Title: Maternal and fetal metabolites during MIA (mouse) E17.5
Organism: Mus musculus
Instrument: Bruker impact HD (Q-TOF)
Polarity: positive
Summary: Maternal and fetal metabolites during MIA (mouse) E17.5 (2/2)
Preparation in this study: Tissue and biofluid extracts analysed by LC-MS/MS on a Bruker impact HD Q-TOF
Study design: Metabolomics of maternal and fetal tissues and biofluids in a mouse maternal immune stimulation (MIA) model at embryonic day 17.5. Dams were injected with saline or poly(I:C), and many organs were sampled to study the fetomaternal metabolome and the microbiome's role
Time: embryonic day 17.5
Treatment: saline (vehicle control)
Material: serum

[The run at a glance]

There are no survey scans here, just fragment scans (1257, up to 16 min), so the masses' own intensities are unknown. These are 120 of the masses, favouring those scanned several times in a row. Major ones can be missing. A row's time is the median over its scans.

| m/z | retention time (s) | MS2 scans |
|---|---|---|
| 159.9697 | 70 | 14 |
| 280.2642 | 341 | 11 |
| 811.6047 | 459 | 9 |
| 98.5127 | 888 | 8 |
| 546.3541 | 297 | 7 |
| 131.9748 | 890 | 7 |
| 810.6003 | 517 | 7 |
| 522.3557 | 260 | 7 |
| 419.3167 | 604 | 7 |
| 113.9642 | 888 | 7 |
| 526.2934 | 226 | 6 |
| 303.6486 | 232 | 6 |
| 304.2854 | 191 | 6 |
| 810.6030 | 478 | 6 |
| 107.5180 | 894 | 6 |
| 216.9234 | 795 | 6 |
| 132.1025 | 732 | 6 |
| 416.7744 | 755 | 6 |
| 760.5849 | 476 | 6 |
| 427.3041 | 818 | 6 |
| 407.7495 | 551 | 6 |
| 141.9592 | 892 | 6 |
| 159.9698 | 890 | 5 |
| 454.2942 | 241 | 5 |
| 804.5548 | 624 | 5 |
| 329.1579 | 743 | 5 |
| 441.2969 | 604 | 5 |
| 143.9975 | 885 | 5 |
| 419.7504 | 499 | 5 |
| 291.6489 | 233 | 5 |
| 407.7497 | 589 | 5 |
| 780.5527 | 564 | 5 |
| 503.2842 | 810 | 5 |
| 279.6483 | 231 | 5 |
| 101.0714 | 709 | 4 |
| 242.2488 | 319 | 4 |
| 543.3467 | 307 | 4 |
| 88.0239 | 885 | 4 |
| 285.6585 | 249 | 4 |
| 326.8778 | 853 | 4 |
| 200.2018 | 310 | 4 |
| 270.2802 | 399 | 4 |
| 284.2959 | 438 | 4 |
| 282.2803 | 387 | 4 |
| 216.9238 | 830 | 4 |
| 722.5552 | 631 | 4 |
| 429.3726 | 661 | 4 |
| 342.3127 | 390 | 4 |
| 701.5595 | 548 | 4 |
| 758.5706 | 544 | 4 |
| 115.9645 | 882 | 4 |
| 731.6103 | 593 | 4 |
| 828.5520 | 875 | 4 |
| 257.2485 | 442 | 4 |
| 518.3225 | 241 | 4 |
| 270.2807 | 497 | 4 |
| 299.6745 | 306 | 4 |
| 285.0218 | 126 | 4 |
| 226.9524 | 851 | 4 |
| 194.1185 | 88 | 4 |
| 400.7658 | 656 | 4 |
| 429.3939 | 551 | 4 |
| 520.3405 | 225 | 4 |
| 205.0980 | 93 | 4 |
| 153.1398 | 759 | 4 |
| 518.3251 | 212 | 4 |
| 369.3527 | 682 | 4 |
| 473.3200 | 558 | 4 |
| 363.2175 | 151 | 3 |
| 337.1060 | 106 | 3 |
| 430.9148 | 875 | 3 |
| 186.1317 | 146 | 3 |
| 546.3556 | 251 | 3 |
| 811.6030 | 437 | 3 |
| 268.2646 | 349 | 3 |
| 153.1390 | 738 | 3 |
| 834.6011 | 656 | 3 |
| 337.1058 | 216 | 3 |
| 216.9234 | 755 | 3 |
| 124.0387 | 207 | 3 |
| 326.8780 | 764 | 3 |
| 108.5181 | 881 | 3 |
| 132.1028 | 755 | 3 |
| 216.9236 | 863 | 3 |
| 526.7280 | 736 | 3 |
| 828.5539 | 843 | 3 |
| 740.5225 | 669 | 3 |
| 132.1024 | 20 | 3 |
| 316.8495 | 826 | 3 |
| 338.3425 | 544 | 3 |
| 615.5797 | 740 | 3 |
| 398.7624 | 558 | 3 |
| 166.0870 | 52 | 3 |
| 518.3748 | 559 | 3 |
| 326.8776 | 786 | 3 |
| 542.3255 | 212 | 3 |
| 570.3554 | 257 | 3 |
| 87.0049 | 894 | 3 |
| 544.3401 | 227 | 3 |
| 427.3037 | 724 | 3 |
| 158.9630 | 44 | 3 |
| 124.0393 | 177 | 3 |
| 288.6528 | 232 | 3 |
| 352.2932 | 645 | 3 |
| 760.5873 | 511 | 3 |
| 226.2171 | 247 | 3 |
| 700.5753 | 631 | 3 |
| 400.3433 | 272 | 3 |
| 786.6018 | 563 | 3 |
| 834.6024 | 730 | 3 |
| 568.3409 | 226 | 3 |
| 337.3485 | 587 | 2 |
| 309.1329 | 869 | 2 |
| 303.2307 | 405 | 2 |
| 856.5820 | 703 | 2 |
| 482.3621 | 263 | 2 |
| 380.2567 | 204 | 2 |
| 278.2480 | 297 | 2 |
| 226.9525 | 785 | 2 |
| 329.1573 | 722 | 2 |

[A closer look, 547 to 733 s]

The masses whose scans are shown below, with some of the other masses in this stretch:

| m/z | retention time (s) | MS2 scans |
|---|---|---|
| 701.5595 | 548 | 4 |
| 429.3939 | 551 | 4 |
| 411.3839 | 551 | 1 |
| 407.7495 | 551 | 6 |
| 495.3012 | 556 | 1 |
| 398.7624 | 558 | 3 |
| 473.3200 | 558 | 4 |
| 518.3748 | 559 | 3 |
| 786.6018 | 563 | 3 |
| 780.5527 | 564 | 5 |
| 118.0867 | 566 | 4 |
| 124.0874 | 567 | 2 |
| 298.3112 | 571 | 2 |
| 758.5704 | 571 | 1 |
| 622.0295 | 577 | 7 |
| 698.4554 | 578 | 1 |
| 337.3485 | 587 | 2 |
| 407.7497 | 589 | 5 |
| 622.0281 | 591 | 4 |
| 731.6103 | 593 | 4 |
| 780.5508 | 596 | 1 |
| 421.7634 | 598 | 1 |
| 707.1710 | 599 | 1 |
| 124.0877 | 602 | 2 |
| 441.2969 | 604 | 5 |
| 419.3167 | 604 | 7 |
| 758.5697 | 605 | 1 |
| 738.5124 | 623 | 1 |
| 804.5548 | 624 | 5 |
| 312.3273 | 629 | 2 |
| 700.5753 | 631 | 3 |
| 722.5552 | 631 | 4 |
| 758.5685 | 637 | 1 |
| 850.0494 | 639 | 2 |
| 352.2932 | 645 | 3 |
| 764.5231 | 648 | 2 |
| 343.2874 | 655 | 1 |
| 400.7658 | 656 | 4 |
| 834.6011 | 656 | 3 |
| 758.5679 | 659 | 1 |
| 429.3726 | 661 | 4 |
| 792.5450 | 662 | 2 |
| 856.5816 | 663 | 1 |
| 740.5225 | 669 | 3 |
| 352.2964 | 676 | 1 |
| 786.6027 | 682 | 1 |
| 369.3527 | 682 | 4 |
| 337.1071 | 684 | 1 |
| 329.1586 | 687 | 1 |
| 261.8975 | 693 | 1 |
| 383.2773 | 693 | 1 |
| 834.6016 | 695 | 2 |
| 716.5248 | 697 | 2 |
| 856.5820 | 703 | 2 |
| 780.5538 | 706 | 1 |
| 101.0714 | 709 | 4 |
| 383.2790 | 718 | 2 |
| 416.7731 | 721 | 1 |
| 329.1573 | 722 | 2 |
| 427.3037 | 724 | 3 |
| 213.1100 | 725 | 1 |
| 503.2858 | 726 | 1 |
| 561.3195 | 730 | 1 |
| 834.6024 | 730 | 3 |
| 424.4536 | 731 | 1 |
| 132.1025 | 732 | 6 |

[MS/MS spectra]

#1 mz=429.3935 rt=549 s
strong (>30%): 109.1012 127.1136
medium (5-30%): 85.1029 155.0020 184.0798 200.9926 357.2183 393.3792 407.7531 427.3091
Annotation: Tentative composition C26H53O4+. Some main peaks are unassigned, so the spectrum may be mixed.

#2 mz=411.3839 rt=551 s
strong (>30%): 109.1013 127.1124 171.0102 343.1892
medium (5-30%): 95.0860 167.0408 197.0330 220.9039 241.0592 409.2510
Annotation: Tentative composition C26H51O3+. Some main peaks are unassigned, so the spectrum may be mixed.

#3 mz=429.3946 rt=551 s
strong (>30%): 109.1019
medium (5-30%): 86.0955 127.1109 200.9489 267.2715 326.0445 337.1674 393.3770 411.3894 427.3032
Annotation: Not annotated.

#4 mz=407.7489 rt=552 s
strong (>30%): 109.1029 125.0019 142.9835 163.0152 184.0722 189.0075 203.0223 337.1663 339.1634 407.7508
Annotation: Not annotated.

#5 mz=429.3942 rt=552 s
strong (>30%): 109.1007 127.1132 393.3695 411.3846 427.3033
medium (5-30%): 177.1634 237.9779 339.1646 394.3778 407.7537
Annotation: Tentative composition C26H53O4+.
Fragment ions:
  m/z 109.1007 C8H13+
  m/z 177.1634 C13H21+
  m/z 393.3695 C26H49O2+ (loss of 2 H2O)
  m/z 411.3846 C26H51O3+ (loss of H2O)

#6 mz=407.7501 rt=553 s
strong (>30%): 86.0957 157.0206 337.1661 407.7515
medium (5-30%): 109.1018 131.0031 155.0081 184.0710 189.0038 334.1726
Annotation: No confident match or formula.

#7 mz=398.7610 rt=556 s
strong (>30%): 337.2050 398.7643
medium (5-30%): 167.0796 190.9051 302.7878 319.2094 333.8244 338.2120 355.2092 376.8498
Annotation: Not annotated.

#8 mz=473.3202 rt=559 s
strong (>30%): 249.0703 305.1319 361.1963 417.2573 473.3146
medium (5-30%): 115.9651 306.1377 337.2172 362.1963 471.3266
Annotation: Ion C29H46O3P+, likely [M+H]+ of C29H45O3P; structure open.

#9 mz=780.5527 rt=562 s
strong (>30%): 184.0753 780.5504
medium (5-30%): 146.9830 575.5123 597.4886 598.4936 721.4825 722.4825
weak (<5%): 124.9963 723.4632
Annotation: Tentative composition C42H80NNaO8P+.
Fragment ions:
  m/z 184.0753 C12H10NO+
  m/z 721.4825 C39H71NaO8P+ (loss of C3H9N)
  m/z 780.5504 C42H80NNaO8P+ precursor

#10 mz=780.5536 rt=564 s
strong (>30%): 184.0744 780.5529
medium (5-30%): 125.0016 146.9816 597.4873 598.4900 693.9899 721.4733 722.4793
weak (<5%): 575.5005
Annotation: Tentative composition C42H80NNaO8P+. Class: Glycerophospholipids.
Fragment ions:
  m/z 146.9816 C2H5NaO4P+
  m/z 721.4733 C39H71NaO8P+ (loss of C3H9N)
  m/z 780.5529 C42H80NNaO8P+ precursor

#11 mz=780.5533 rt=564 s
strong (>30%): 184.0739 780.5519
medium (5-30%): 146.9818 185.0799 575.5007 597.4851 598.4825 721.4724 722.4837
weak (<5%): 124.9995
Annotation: Tentative composition C42H80NNaO8P+. Class: Glycerophospholipids.
Fragment ions:
  m/z 146.9818 C2H5NaO4P+
  m/z 721.4724 C39H71NaO8P+ (loss of C3H9N)
  m/z 780.5519 C42H80NNaO8P+ precursor

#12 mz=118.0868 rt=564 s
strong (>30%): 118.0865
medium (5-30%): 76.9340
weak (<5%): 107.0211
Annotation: Ion formula C5H12NO2+; adduct and structure open.

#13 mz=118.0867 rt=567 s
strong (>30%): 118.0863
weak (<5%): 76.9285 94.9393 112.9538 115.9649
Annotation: Ion formula C5H12NO2+; adduct and structure open. A better scan would help confirm this.

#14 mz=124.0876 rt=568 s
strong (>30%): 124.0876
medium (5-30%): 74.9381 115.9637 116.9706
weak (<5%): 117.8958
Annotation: Tentative composition C6H10N3+. A better scan would help confirm this.

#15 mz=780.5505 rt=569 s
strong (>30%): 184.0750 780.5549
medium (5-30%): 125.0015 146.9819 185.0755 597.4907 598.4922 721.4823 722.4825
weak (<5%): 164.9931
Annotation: Tentative composition C42H80NNaO8P+. Class: Glycerophospholipids.
Fragment ions:
  m/z 146.9819 C2H5NaO4P+
  m/z 184.0750 C12H10NO+
  m/z 597.4907 C39H65O4+
  m/z 721.4823 C39H71NaO8P+ (loss of C3H9N)
  m/z 780.5549 C42H80NNaO8P+ precursor

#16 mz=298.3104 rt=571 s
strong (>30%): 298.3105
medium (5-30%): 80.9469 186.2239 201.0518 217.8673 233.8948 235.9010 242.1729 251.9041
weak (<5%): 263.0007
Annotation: Tentative composition C19H40NO+.

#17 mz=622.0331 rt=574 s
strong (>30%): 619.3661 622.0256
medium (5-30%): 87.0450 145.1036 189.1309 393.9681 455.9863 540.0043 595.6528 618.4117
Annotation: Not annotated.

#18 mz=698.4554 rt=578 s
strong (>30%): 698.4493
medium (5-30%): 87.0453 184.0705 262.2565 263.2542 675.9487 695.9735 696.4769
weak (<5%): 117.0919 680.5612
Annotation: No annotation.

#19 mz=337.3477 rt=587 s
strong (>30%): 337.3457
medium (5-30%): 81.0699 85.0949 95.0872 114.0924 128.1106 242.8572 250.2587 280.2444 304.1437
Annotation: No confident match or formula.

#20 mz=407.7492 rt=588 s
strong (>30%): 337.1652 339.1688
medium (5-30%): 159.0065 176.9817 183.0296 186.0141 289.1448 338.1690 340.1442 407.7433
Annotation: No confident match or formula.

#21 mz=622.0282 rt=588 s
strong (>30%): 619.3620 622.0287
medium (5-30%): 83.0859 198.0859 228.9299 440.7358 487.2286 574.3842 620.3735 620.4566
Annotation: Unknown.

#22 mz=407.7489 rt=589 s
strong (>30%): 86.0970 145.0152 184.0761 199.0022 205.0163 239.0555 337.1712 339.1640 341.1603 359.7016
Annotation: Unassigned.

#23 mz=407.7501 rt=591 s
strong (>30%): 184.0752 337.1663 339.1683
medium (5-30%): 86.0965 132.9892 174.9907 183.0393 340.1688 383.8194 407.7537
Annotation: Not annotated.

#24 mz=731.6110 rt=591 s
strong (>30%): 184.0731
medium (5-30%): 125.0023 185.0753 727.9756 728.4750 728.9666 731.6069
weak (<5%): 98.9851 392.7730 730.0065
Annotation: Tentative composition C41H84N2O6P+.
Fragment ions:
  m/z 184.0731 C5H15NO4P+
  m/z 731.6069 C41H84N2O6P+ precursor

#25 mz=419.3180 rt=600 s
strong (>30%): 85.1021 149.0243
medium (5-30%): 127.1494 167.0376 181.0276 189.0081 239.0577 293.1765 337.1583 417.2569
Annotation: Tentative composition C26H43O4+.
Structure candidates for C26H42O4 [M+H]+, most likely first:
  Diisononyl phthalate, CC(C)CCCCCCOC(=O)c1ccccc1C(=O)OCCCCCCC(C)C (0.10)
  other (0.90)
Fragment ions:
  m/z 85.1021 C6H13+
  m/z 127.1494 C9H19+
  m/z 149.0243 C8H5O3+
  m/z 293.1765 C17H25O4+

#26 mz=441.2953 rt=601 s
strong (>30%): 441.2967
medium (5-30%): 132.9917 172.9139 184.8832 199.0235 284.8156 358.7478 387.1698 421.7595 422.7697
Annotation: Ion formula C26H42NaO4+; adduct and structure open. This ion alone may not settle the call.

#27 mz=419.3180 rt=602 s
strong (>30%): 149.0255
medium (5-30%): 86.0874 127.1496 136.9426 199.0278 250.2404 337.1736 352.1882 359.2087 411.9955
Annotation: Tentative composition C26H43O4+. Some main peaks are unassigned, so the spectrum may be mixed.

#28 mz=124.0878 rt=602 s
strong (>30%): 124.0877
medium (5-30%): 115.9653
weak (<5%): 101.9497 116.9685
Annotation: Ion C6H10N3+, likely [M+H]+ of C6H9N3; structure open.

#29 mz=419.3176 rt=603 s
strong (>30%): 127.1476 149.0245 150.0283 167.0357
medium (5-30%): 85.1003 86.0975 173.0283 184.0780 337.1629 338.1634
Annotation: Unassigned.

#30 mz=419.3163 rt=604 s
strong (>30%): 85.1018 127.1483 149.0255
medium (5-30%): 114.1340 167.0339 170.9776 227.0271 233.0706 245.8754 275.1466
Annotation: Ion C26H43O4+, likely [M+H]+ of C26H42O4; structure open. Some main peaks are unassigned, so the spectrum may be mixed.

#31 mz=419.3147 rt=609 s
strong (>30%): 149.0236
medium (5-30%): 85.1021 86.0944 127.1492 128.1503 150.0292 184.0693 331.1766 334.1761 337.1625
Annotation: Not annotated.

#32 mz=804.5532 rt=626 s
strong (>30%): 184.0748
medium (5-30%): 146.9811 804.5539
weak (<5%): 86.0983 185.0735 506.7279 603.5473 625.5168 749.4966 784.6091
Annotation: [M+H]+ of PC 38:7, C46H78NO8P.

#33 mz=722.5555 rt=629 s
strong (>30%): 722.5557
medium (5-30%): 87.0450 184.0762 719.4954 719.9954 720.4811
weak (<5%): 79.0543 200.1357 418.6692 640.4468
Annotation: Unknown.

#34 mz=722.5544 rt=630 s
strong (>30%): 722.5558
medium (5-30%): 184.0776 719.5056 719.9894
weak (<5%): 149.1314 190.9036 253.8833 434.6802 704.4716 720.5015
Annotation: Ion formula C40H77NNaO8+; adduct and structure open. This ion alone may not settle the call.

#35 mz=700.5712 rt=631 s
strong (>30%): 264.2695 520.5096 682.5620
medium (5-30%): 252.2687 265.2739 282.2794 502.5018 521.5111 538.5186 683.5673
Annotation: hexosylceramide; HexCer 18:1;O2/16:0; C40H77NO8; [M+H]+. Double-bond positions are not determined.
Fragment ions:
  m/z 252.2687 C17H34N+
  m/z 264.2695 C18H34N+
  m/z 282.2794 C18H36NO+
  m/z 502.5018 C34H64NO+
  m/z 520.5096 C34H66NO2+
  m/z 538.5186 C34H68NO3+
  m/z 682.5620 C40H76NO7+ (loss of H2O)

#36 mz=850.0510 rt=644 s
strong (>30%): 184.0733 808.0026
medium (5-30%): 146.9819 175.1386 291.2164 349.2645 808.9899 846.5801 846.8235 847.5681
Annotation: Neutral losses: C3H6 to 808.0026.

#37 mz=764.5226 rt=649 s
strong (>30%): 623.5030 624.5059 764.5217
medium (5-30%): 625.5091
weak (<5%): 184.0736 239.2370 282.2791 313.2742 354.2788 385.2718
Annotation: phosphatidylethanolamine; PE 38:6; C43H74NO8P; [M+H]+.
Fragment ions:
  m/z 623.5030 C41H67O4+
  m/z 764.5217 C43H75NO8P+ precursor

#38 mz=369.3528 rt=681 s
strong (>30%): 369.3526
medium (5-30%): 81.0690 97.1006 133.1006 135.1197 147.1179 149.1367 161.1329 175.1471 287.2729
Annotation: Ion formula C27H45+; adduct and structure open. Class: Steroids and steroid derivatives.
Fragment ions:
  m/z 81.0690 C6H9+
  m/z 97.1006 C7H13+
  m/z 133.1006 C10H13+
  m/z 147.1179 C11H15+
  m/z 161.1329 C12H17+
  m/z 175.1471 C13H19+
  m/z 287.2729 C21H35+ (loss of C6H10)
  m/z 369.3526 C27H45+ precursor

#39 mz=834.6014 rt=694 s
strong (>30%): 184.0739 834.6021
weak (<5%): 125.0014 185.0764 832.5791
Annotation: [M+H]+ of PC 40:6, C48H84NO8P.
Fragment ions:
  m/z 184.0739 C5H15NO4P+
  m/z 834.6021 C48H85NO8P+ precursor

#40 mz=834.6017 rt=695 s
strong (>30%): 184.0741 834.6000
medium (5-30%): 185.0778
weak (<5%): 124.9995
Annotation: [M+H]+ of PC 40:6, C48H84NO8P.
Fragment ions:
  m/z 184.0741 C5H15NO4P+
  m/z 834.6000 C48H85NO8P+ precursor

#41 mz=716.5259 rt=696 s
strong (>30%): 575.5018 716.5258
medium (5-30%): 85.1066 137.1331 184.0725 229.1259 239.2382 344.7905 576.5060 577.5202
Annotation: Ion formula C39H75NO8P+; adduct and structure open.
Fragment ions:
  m/z 137.1331 C10H17+
  m/z 184.0725 C5H15NO4P+
  m/z 239.2382 C16H31O+
  m/z 575.5018 C37H67O4+
  m/z 577.5202 C37H69O4+
  m/z 716.5258 C39H75NO8P+ precursor

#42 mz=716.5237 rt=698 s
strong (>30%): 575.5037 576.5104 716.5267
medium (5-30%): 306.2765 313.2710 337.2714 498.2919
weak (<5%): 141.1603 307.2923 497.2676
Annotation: Lipid: PE 34:2 (C39H74NO8P, [M+H]+).
Fragment ions:
  m/z 337.2714 C21H37O3+
  m/z 575.5037 C37H67O4+
  m/z 576.5104 C33H71NO4P+
  m/z 716.5267 C39H75NO8P+ precursor

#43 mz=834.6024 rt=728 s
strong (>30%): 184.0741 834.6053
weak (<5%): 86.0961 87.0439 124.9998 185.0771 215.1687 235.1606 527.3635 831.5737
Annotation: PC 40:6, C48H84NO8P, [M+H]+; phosphatidylcholine by its class-specific fragments. Only the total of carbons and double bonds is known.
Fragment ions:
  m/z 184.0741 C5H15NO4P+
  m/z 834.6053 C48H85NO8P+ precursor

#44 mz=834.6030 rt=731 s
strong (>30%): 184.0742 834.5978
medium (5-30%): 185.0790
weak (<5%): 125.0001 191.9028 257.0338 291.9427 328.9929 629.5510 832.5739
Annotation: phosphatidylcholine; PC 40:6; C48H84NO8P; [M+H]+.
Fragment ions:
  m/z 125.0001 C2H6O4P+
  m/z 834.5978 C48H85NO8P+ precursor

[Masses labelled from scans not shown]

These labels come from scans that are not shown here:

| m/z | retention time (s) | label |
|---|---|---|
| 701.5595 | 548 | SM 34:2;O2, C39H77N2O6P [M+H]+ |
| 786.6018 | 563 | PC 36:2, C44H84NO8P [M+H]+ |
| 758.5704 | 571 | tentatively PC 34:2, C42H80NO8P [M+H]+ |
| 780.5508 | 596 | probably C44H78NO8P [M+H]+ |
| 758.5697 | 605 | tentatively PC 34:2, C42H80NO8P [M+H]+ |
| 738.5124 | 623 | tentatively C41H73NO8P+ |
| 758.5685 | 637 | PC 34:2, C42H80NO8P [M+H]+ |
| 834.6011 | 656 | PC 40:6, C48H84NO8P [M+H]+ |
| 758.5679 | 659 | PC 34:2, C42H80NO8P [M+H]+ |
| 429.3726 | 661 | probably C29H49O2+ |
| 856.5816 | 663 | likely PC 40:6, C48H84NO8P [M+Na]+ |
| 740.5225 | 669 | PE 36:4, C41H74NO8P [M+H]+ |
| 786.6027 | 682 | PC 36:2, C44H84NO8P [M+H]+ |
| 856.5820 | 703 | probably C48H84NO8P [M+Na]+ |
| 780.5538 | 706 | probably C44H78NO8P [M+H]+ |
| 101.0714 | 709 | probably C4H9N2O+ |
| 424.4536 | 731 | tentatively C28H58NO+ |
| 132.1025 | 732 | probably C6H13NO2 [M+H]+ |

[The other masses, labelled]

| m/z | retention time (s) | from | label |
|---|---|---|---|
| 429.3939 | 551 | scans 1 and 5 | tentatively C26H53O4+ (the spectrum may be mixed) |
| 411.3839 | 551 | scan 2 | tentatively C26H51O3+ (the spectrum may be mixed) |
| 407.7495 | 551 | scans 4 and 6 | no label |
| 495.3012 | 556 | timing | probably [M+Na]+ of the molecule that gives 473.3200 (C29H45O3P) |
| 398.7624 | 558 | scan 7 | no label |
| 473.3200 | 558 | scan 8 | probably C29H45O3P [M+H]+ |
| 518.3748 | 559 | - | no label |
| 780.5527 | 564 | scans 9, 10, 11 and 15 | tentatively C42H80NNaO8P+ |
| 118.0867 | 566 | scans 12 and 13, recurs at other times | probably C5H12NO2+ (perhaps background, or a peak's tail) |
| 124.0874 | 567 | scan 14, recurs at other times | tentatively C6H10N3+ (perhaps background, or a peak's tail) |
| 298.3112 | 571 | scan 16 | tentatively C19H40NO+ |
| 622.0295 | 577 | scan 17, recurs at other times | no label (perhaps background, or a peak's tail) |
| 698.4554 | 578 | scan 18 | no label |
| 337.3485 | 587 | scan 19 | no label |
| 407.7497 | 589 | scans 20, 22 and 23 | no label |
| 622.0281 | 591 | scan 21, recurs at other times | no label (perhaps background, or a peak's tail) |
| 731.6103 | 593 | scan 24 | tentatively C41H84N2O6P+ |
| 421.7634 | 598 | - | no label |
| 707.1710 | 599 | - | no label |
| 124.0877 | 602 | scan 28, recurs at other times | probably C6H9N3 [M+H]+ (perhaps background, or a peak's tail) |
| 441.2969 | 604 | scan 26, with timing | probably [M+Na]+ of the molecule that gives 419.3167 (C26H42O4) |
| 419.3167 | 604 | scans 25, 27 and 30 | probably C26H42O4 [M+H]+ (the spectrum may be mixed) |
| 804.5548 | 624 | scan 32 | PC 38:7, C46H78NO8P [M+H]+ |
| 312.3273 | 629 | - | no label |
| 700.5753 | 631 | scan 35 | HexCer 18:1;O2/16:0, C40H77NO8 [M+H]+ |
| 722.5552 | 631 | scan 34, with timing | probably [M+Na]+ of the molecule that gives 700.5753 (HexCer 18:1;O2/16:0) |
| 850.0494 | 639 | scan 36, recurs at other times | no label (perhaps background, or a peak's tail) |
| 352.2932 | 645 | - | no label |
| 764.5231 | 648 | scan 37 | PE 38:6, C43H74NO8P [M+H]+ |
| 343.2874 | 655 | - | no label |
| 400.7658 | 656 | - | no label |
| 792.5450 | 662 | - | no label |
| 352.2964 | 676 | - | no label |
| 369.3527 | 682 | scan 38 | C27H45+ |
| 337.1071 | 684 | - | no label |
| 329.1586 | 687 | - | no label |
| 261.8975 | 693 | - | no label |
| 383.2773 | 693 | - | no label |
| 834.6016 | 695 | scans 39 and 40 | PC 40:6, C48H84NO8P [M+H]+ |
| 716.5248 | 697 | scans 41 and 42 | PE 34:2, C39H74NO8P [M+H]+ |
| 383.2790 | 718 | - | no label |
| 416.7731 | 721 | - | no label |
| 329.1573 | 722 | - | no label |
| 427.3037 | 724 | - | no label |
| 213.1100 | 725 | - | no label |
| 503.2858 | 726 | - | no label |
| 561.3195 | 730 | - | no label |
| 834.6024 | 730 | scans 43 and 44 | PC 40:6, C48H84NO8P [M+H]+ |

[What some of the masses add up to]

- At 558 s, 2 masses probably come from one molecule, C29H45O3P: 473.3200 [M+H]+ and 495.3012 [M+Na]+.
- At 604 s, 2 masses probably come from one molecule, C26H42O4: 419.3167 [M+H]+ and 441.2969 [M+Na]+.
- At 631 s, 2 masses probably come from one molecule, HexCer 18:1;O2/16:0 (C40H77NO8): 700.5753 [M+H]+ and 722.5552 [M+Na]+.